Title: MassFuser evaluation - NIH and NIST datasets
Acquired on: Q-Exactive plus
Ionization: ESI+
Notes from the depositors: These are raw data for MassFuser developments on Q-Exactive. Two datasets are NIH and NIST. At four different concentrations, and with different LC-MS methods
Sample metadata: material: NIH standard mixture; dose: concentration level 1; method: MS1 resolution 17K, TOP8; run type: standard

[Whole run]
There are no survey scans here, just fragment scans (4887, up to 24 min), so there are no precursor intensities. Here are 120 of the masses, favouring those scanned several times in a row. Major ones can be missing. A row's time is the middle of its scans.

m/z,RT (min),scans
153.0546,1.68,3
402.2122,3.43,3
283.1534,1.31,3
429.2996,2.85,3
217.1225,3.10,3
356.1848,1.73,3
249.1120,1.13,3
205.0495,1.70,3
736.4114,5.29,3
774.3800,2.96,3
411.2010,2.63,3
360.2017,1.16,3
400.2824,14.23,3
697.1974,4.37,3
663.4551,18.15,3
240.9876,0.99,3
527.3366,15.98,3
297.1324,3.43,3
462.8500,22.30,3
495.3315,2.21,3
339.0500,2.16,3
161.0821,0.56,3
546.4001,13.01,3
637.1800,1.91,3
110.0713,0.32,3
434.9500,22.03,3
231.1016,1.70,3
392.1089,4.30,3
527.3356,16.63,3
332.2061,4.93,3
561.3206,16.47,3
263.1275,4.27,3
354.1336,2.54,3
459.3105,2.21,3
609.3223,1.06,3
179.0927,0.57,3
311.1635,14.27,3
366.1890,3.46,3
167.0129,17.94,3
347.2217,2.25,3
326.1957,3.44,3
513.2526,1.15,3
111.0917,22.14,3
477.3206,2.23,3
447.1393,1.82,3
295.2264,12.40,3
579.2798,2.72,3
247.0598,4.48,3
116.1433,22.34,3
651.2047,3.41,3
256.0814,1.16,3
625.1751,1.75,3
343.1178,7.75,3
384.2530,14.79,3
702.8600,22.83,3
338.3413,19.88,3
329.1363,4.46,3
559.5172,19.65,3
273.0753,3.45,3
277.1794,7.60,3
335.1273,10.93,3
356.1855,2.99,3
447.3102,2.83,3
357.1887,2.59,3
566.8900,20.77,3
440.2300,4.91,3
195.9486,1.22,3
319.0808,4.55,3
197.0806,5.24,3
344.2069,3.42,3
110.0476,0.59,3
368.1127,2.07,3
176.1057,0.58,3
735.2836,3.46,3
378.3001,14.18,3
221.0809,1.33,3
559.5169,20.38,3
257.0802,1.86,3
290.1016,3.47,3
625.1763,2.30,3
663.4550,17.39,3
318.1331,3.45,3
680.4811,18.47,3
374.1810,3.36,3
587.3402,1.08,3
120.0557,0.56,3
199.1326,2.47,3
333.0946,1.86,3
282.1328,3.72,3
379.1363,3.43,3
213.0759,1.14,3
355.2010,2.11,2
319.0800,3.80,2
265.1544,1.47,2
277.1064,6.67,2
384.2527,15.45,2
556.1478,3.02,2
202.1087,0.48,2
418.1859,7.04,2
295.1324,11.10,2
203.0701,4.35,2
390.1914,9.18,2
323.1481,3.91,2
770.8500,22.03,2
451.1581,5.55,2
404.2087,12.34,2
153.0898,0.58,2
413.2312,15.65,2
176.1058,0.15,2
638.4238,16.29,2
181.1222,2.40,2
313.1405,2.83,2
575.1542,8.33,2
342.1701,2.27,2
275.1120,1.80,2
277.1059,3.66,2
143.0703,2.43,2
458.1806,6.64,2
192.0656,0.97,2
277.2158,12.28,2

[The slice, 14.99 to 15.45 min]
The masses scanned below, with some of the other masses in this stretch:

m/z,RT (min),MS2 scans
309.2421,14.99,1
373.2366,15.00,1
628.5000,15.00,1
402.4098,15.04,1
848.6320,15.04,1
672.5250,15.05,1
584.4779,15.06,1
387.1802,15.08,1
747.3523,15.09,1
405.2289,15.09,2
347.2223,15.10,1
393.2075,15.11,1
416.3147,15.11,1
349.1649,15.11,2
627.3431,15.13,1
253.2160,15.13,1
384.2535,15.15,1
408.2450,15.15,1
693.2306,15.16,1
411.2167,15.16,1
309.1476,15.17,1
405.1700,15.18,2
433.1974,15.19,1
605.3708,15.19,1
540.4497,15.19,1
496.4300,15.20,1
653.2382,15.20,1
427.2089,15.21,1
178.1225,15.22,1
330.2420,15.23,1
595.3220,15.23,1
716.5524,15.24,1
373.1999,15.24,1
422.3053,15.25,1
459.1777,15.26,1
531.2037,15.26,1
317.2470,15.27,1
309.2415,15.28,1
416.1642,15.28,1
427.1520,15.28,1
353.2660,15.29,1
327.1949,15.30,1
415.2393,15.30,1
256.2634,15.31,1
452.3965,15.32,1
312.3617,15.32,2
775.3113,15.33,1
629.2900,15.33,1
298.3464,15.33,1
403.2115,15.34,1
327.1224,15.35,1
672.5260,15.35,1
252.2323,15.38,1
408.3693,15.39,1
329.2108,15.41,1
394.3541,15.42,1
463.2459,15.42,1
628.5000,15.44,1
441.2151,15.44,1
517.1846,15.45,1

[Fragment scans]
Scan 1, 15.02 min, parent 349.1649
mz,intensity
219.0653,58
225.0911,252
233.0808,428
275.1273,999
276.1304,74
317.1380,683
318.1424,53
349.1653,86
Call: Composition C19H25O6+; not identified further. May be an in-source fragment.
Peak assignments:
m/z 349.1653 C19H25O6+ precursor
m/z 317.1380 C18H21O5+ loss of CH4O
m/z 275.1273 C16H19O4+ loss of C3H6O2
m/z 233.0808 C13H13O4+ loss of C6H12O2
m/z 219.0653 C12H11O4+ loss of C7H14O2

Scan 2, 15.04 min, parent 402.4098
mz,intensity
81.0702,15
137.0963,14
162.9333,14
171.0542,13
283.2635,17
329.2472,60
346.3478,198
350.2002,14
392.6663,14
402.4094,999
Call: Composition C28H52N+; not identified further.
Candidates for C28H51N [M+H]+, with the chance of each:
0.16 CC1CC2CCCC(CCN(CCC3(C)CC4CCCC(C4)C3)C(C)(C)C)(C1)C2
0.84 not listed
Peak assignments:
m/z 402.4094 C28H52N+ precursor
m/z 346.3478 C24H44N+ loss of C4H8
m/z 81.0702 C6H9+

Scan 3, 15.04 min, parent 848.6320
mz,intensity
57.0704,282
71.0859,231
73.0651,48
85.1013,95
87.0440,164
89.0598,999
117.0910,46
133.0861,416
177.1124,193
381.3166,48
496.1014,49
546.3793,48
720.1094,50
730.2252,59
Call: Likely formula C42H86O15 ([M+NH4]+, ion C42H90NO15+).
Peak assignments:
m/z 381.3166 C27H41O+
m/z 177.1124 C8H17O4+
m/z 133.0861 C6H13O3+
m/z 117.0910 C6H13O2+
m/z 89.0598 C4H9O2+
m/z 87.0440 C4H7O2+
m/z 85.1013 C6H13+
m/z 73.0651 C4H9O+
m/z 71.0859 C5H11+
m/z 57.0704 C4H9+

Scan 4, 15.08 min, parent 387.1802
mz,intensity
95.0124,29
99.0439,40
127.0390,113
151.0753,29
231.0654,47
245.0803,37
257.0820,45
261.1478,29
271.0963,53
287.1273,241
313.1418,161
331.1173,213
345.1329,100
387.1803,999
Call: Likely formula C22H26O6 ([M+H]+, ion C22H27O6+).
Peak assignments:
m/z 387.1803 C22H27O6+ precursor
m/z 345.1329 C19H21O6+ loss of C3H6
m/z 331.1173 C18H19O6+ loss of C4H8
m/z 313.1418 C19H21O4+ loss of C3H6O2
m/z 287.1273 C17H19O4+ loss of C5H8O2
m/z 271.0963 C16H15O4+ loss of C6H12O2
m/z 261.1478 C16H21O3+ loss of C6H6O3
m/z 257.0820 C15H13O4+ loss of C7H14O2
m/z 245.0803 C14H13O4+ loss of C8H14O2
m/z 231.0654 C13H11O4+ loss of C9H16O2
m/z 151.0753 C9H11O2+
m/z 127.0390 C6H7O3+
m/z 99.0439 C5H7O2+
m/z 95.0124 C5H3O2+

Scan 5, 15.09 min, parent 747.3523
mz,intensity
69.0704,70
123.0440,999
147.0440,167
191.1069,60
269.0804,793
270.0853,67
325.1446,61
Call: By mass alone: 69.0704 C5H9+. Candidate ion formulas, none certain: C34H55N2O16+ 0.13. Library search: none.

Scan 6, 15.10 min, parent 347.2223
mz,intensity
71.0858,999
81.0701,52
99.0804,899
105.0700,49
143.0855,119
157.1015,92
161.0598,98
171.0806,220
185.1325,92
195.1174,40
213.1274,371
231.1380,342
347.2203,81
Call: Composition C21H31O4+; not identified further.
Peak assignments:
m/z 347.2203 C21H31O4+ precursor
m/z 231.1380 C15H19O2+ loss of C6H12O2
m/z 213.1274 C15H17O+ loss of C6H14O3
m/z 185.1325 C14H17+ loss of C7H14O4
m/z 171.0806 C12H11O+ loss of C9H20O3
m/z 161.0598 C10H9O2+ loss of C11H22O2
m/z 157.1015 C12H13+ loss of C9H18O4
m/z 143.0855 C11H11+
m/z 105.0700 C8H9+
m/z 99.0804 C6H11O+
m/z 81.0701 C6H9+
m/z 71.0858 C5H11+

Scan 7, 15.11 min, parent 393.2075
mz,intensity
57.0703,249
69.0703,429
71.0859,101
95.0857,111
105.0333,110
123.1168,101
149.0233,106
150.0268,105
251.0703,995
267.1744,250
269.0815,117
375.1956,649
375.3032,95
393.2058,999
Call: Mass differences fit H2O to 375.1956. Candidate ion formulas, none certain: C25H29O4+ 0.80. Assuming C25H29O4+: fragment formulas: 375.1956 C25H27O3+, 269.0815 C16H13O4+, 267.1744 C19H23O+, 251.0703 C16H11O3+, 149.0233 C8H5O3+, 123.1168 C9H15+, 105.0333 C7H5O+, 95.0857 C7H11+, 71.0859 C5H11+, 69.0703 C5H9+, 57.0703 C4H9+. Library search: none.

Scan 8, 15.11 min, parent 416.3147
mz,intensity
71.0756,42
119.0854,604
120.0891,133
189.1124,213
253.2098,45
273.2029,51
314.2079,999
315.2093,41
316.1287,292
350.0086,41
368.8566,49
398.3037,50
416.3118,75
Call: By mass alone: 119.0854 C9H11+. Formula: undetermined. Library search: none.

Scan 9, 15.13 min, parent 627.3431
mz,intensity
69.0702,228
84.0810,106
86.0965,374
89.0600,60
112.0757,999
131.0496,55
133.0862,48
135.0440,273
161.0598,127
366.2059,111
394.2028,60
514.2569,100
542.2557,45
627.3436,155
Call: Likely formula C38H46N2O6 ([M+H]+, ion C38H47N2O6+). Class: Benzodioxoles.
Peak assignments:
m/z 627.3436 C38H47N2O6+ precursor
m/z 542.2557 C33H36NO6+ loss of C5H11N
m/z 514.2569 C32H36NO5+ loss of C6H11NO
m/z 394.2028 C24H28NO4+
m/z 366.2059 C23H28NO3+
m/z 161.0598 C10H9O2+
m/z 135.0440 C8H7O2+
m/z 131.0496 C9H7O+
m/z 112.0757 C6H10NO+
m/z 86.0965 C5H12N+
m/z 84.0810 C5H10N+
m/z 69.0702 C5H9+

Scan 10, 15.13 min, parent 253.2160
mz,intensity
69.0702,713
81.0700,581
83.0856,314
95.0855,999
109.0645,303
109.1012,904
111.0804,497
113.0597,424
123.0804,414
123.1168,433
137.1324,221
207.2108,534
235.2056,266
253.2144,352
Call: Composition C16H29O2+; not identified further.
Peak assignments:
m/z 253.2144 C16H29O2+ precursor
m/z 235.2056 C16H27O+ loss of H2O
m/z 207.2108 C15H27+ loss of CH2O2
m/z 137.1324 C10H17+ loss of C6H12O2
m/z 123.1168 C9H15+ loss of C7H14O2
m/z 123.0804 C8H11O+ loss of C8H18O
m/z 113.0597 C6H9O2+ loss of C10H20
m/z 111.0804 C7H11O+ loss of C9H18O
m/z 109.1012 C8H13+ loss of C8H16O2
m/z 109.0645 C7H9O+ loss of C9H20O
m/z 95.0855 C7H11+ loss of C9H18O2
m/z 83.0856 C6H11+ loss of C10H18O2
m/z 81.0700 C6H9+ loss of C10H20O2
m/z 69.0702 C5H9+ loss of C11H20O2

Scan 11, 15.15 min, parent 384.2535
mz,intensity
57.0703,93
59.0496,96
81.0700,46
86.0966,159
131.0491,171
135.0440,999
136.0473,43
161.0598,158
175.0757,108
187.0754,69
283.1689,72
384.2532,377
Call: Putatively guineensine (C24H33NO3, [M+H]+): CC(C)CNC(=O)C=CC=CCCCCCCC=Cc1ccc2c(c1)OCO2 Chain, branch and double-bond positions are not determined.
Peak assignments:
m/z 384.2532 C24H34NO3+ precursor
m/z 283.1689 C19H23O2+ loss of C5H11NO
m/z 187.0754 C12H11O2+ loss of C12H23NO
m/z 175.0757 C11H11O2+
m/z 161.0598 C10H9O2+
m/z 135.0440 C8H7O2+
m/z 131.0491 C9H7O+
m/z 86.0966 C5H12N+
m/z 81.0700 C6H9+
m/z 57.0703 C4H9+

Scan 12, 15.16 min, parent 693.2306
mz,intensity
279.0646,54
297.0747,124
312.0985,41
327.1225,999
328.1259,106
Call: Candidate ion formulas, none certain: C33H42O14P+ 0.24; C38H38NaO11+ 0.13. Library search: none.

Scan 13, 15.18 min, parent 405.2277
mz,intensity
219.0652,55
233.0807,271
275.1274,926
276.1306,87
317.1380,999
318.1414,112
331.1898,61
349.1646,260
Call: Likely formula C23H32O6 ([M+H]+, ion C23H33O6+).
Candidates for C23H32O6 [M+H]+, with the chance of each:
0.16 CCCC(CC(=O)OC)c1c(O)c(CC=C(C)C)c(O)c2c1OC(C)C(C)C2=O
0.08 CCCC(CC(=O)OC)c1c2c(c(O)c3c1OC(C)C(C)C3=O)CCC(C)(C)O2
0.76 not listed
Peak assignments:
m/z 349.1646 C19H25O6+ loss of C4H8
m/z 331.1898 C20H27O4+ loss of C3H6O2
m/z 317.1380 C18H21O5+ loss of C5H12O
m/z 275.1274 C16H19O4+ loss of C7H14O2
m/z 233.0807 C13H13O4+ loss of C10H20O2
m/z 219.0652 C12H11O4+ loss of C11H22O2

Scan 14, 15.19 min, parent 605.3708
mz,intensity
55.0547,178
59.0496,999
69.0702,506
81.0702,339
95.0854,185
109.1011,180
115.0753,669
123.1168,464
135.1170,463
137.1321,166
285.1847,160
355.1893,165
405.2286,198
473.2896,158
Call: Composition C34H53O9+; not identified further.
Peak assignments:
m/z 473.2896 C28H41O6+ loss of C6H12O3
m/z 405.2286 C23H33O6+
m/z 355.1893 C22H27O4+
m/z 285.1847 C19H25O2+
m/z 137.1321 C10H17+
m/z 135.1170 C10H15+
m/z 123.1168 C9H15+
m/z 115.0753 C6H11O2+
m/z 109.1011 C8H13+
m/z 95.0854 C7H11+
m/z 81.0702 C6H9+
m/z 69.0702 C5H9+
m/z 59.0496 C3H7O+
m/z 55.0547 C4H7+

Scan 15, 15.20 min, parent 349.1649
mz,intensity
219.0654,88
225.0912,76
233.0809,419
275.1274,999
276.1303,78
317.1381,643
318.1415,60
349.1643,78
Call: Composition C19H25O6+; not identified further. May be an in-source fragment.
Peak assignments:
m/z 349.1643 C19H25O6+ precursor
m/z 317.1381 C18H21O5+ loss of CH4O
m/z 275.1274 C16H19O4+ loss of C3H6O2
m/z 233.0809 C13H13O4+ loss of C6H12O2
m/z 219.0654 C12H11O4+ loss of C7H14O2

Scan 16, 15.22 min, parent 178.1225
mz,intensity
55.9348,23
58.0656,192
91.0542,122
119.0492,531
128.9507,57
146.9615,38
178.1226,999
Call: Composition C11H16NO+; not identified further.
Candidates for C11H16NO [M]+, with the chance of each:
0.34 (3-formylphenyl)methyl-trimethylazanium, C[N+](C)(C)Cc1cccc(C=O)c1
0.27 (2-formylphenyl)methyl-trimethylazanium, C[N+](C)(C)Cc1ccccc1C=O
0.16 trimethyl(phenacyl)azanium, C[N+](C)(C)CC(=O)c1ccccc1
0.04 (4-formylphenyl)methyl-trimethylazanium, C[N+](C)(C)Cc1ccc(C=O)cc1
0.19 not listed
Peak assignments:
m/z 178.1226 C11H16NO+ precursor
m/z 119.0492 C8H7O+ loss of C3H9N
m/z 91.0542 C7H7+ loss of C4H9NO
m/z 58.0656 C3H8N+ loss of C8H8O

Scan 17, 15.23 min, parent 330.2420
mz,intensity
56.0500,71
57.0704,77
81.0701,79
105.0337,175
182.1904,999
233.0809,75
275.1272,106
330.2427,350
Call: Best ion formula, uncertain: C21H32NO2+.
Peak assignments:
m/z 330.2427 C21H32NO2+ precursor
m/z 182.1904 C12H24N+ loss of C9H8O2
m/z 105.0337 C7H5O+
m/z 81.0701 C6H9+
m/z 57.0704 C4H9+
m/z 56.0500 C3H6N+

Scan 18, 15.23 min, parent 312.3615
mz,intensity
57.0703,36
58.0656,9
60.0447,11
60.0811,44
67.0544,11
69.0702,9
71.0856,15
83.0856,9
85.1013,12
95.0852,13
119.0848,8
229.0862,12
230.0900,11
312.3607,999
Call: Composition C21H46N+; not identified further.
Candidates for C21H46N [M]+, with the chance of each:
0.33 trimethyl(octadecyl)azanium, CCCCCCCCCCCCCCCCCC[N+](C)(C)C
0.67 not listed
Peak assignments:
m/z 312.3607 C21H46N+ precursor
m/z 85.1013 C6H13+
m/z 83.0856 C6H11+
m/z 71.0856 C5H11+
m/z 69.0702 C5H9+
m/z 60.0811 C3H10N+
m/z 58.0656 C3H8N+
m/z 57.0703 C4H9+

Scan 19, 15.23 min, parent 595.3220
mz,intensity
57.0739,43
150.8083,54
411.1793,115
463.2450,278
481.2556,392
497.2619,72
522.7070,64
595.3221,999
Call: Candidate ion formulas, none certain: C26H53NaO11P+ 0.23. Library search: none.

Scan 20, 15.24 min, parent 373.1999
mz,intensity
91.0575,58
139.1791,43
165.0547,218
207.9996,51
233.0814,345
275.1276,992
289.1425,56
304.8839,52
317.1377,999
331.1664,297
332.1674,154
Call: Likely formula C22H28O5 ([M+H]+, ion C22H29O5+).
Candidates for C22H28O5 [M+H]+, with the chance of each:
0.20 Mammea B/BA, CCCc1cc(=O)oc2c(C(=O)CC(C)C)c(O)c(CC=C(C)C)c(O)c12
0.09 Dihydrocostatolide, CCCc1cc(=O)oc2c3c(c4c(c12)OC(C)(C)CC4)OC(C)C(C)C3O
0.08 Isomammein, CCCc1cc(=O)oc2c(CC=C(C)C)c(O)c(C(=O)CC(C)C)c(O)c12
0.04 CCCC1CC(=O)Oc2c(CC=C(C)C)c(O)c3c(c21)OC(C)C(C)C3=O
0.59 not listed
Peak assignments:
m/z 317.1377 C18H21O5+ loss of C4H8
m/z 289.1425 C17H21O4+ loss of C5H8O
m/z 275.1276 C16H19O4+ loss of C6H10O
m/z 233.0814 C13H13O4+ loss of C9H16O
m/z 165.0547 C9H9O3+

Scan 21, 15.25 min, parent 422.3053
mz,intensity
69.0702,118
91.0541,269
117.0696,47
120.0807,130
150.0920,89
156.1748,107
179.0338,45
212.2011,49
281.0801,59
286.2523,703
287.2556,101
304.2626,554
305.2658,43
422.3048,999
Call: Composition C28H40NO2+; not identified further.
Peak assignments:
m/z 422.3048 C28H40NO2+ precursor
m/z 304.2626 C20H34NO+ loss of C8H6O
m/z 286.2523 C20H32N+ loss of C8H8O2
m/z 212.2011 C13H26NO+
m/z 156.1748 C10H22N+
m/z 150.0920 C9H12NO+
m/z 120.0807 C8H10N+
m/z 117.0696 C9H9+
m/z 91.0541 C7H7+
m/z 69.0702 C5H9+

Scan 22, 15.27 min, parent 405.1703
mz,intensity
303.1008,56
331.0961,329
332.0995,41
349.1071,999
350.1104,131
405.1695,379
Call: Level 2: osajin | C25H24O5 | [M+H]+ | c12occ(-c3ccc(O)cc3)c(=O)c1c(O)c(CC=C(C)C)c1c2C=CC(C)(C)O1.
Peak assignments:
m/z 405.1695 C25H25O5+ precursor
m/z 349.1071 C21H17O5+ loss of C4H8
m/z 331.0961 C21H15O4+ loss of C4H10O
m/z 303.1008 C20H15O3+ loss of C5H10O2

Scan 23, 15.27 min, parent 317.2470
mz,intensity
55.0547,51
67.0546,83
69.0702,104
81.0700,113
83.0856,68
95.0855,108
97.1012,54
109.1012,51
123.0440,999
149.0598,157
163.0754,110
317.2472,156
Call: Composition C21H33O2+; not identified further.
Peak assignments:
m/z 317.2472 C21H33O2+ precursor
m/z 163.0754 C10H11O2+ loss of C11H22
m/z 149.0598 C9H9O2+ loss of C12H24
m/z 123.0440 C7H7O2+ loss of C14H26
m/z 109.1012 C8H13+
m/z 97.1012 C7H13+
m/z 95.0855 C7H11+
m/z 83.0856 C6H11+
m/z 81.0700 C6H9+
m/z 69.0702 C5H9+
m/z 67.0546 C5H7+
m/z 55.0547 C4H7+

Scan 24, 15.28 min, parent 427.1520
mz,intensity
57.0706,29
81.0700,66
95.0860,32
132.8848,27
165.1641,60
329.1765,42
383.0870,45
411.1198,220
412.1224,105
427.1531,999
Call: [M+Na]+ of C25H24O5; probably osajin, CC(C)=CCc1c2c(c3occ(-c4ccc(O)cc4)c(=O)c3c1O)C=CC(C)(C)O2 or a near isomer. Another ion of the same compound would help confirm this.
Peak assignments:
m/z 427.1531 C25H24NaO5+ precursor
m/z 411.1198 C24H20NaO5+ loss of CH4
m/z 383.0870 C22H16NaO5+ loss of C3H8
m/z 95.0860 C7H11+
m/z 81.0700 C6H9+
m/z 57.0706 C4H9+

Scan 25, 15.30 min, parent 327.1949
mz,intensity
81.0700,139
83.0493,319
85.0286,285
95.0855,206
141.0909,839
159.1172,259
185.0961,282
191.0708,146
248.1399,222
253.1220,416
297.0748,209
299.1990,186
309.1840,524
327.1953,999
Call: Composition C21H27O3+; not identified further.
Peak assignments:
m/z 327.1953 C21H27O3+ precursor
m/z 309.1840 C21H25O2+ loss of H2O
m/z 299.1990 C20H27O2+ loss of CO
m/z 253.1220 C17H17O2+ loss of C4H10O
m/z 248.1399 C15H20O3+•
m/z 191.0708 C11H11O3+ loss of C10H16
m/z 185.0961 C13H13O+ loss of C8H14O2
m/z 159.1172 C12H15+ loss of C9H12O3
m/z 141.0909 C8H13O2+ loss of C13H14O
m/z 95.0855 C7H11+
m/z 85.0286 C4H5O2+
m/z 83.0493 C5H7O+
m/z 81.0700 C6H9+

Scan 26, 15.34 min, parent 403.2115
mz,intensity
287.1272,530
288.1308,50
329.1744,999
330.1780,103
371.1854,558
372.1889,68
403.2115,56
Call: Composition C23H31O6+; not identified further.
Peak assignments:
m/z 403.2115 C23H31O6+ precursor
m/z 371.1854 C22H27O5+ loss of CH4O
m/z 329.1744 C20H25O4+ loss of C3H6O2
m/z 287.1272 C17H19O4+ loss of C6H12O2

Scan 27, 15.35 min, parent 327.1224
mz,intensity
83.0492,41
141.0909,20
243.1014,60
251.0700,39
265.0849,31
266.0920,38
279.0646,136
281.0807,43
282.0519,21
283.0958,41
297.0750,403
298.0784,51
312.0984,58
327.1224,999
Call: Composition C19H19O5+; not identified further.
Peak assignments:
m/z 327.1224 C19H19O5+ precursor
m/z 312.0984 C18H16O5+•
m/z 297.0750 C17H13O5+ loss of C2H6
m/z 283.0958 C17H15O4+ loss of C2H4O
m/z 281.0807 C17H13O4+ loss of C2H6O
m/z 279.0646 C17H11O4+
m/z 265.0849 C17H13O3+ loss of C2H6O2
m/z 251.0700 C16H11O3+ loss of C3H8O2
m/z 243.1014 C15H15O3+ loss of C4H4O2
m/z 141.0909 C8H13O2+ loss of C11H6O3
m/z 83.0492 C5H7O+

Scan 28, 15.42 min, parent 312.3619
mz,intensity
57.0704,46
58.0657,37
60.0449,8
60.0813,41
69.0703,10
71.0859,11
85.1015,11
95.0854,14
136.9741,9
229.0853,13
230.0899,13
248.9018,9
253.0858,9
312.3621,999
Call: Composition C21H46N+; not identified further.
Peak assignments:
m/z 312.3621 C21H46N+ precursor
m/z 85.1015 C6H13+
m/z 71.0859 C5H11+
m/z 69.0703 C5H9+
m/z 60.0813 C3H10N+
m/z 58.0657 C3H8N+
m/z 57.0704 C4H9+

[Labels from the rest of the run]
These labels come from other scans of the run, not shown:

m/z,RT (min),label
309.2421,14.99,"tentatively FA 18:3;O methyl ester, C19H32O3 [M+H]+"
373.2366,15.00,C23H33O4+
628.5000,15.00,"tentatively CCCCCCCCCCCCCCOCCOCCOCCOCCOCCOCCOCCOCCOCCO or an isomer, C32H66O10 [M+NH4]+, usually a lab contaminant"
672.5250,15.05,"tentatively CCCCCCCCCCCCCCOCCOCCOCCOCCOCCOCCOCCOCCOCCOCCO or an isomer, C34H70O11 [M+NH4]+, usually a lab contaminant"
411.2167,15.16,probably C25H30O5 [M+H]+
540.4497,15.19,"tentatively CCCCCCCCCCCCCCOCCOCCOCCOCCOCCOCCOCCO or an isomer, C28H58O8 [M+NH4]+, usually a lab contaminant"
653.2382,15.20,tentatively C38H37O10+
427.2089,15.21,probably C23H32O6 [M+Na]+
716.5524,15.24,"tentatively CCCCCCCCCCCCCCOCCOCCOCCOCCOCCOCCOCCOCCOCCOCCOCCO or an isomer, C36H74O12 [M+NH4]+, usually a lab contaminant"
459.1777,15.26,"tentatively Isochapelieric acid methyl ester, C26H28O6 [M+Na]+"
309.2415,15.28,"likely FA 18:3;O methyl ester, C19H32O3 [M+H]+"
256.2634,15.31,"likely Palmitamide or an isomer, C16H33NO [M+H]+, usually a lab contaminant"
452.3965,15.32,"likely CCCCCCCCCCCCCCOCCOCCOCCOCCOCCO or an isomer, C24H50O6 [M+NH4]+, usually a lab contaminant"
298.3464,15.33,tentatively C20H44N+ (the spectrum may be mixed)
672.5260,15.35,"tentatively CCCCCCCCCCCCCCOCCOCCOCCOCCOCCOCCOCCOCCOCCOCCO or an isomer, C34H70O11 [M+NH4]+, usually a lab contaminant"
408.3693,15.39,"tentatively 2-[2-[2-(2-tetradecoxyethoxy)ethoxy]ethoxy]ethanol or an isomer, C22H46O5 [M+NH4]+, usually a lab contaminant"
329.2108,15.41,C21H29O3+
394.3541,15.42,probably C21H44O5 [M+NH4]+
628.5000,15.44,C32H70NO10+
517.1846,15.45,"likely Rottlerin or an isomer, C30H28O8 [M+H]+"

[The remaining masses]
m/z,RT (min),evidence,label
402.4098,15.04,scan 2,C28H52N+
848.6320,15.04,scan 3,probably C42H86O15 [M+NH4]+
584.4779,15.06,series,"probably an ethoxylated polymer, in a series 44.026 Da apart in neutral mass"
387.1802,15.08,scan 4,probably C22H26O6 [M+H]+
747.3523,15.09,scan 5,unassigned
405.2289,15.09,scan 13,probably C23H32O6 [M+H]+
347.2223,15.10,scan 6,C21H31O4+
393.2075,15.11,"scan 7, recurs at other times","unassigned (perhaps background, or a peak's tail)"
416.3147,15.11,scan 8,unassigned
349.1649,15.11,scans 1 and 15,C19H25O6+
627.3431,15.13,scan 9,probably C38H46N2O6 [M+H]+
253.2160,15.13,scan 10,C16H29O2+
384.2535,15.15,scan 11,"putatively guineensine or an isomer, C24H33NO3 [M+H]+"
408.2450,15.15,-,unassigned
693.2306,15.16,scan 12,unassigned
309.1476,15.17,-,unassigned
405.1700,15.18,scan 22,"putatively osajin, C25H24O5 [M+H]+"
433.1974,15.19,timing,probably [M+Na]+ of the molecule that gives 411.2167 (C25H30O5)
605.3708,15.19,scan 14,C34H53O9+
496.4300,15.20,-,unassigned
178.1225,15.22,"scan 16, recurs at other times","C11H16NO+ (perhaps background, or a peak's tail)"
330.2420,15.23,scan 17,tentatively C21H32NO2+
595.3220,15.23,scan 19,unassigned
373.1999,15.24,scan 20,probably C22H28O5 [M+H]+
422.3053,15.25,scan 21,C28H40NO2+
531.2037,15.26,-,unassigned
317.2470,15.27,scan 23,C21H33O2+
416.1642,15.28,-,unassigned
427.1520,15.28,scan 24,"likely osajin or an isomer, C25H24O5 [M+Na]+"
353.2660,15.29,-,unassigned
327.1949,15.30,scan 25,C21H27O3+
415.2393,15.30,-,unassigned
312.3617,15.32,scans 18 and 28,C21H46N+
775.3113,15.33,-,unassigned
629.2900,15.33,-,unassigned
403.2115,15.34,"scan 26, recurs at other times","C23H31O6+ (perhaps background, or a peak's tail)"
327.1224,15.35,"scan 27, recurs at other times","C19H19O5+ (perhaps background, or a peak's tail)"
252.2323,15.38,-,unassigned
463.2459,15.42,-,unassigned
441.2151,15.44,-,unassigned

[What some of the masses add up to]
- At 15.16 min, 2 masses probably come from one molecule, C25H30O5: 411.2167 [M+H]+ and 433.1974 [M+Na]+.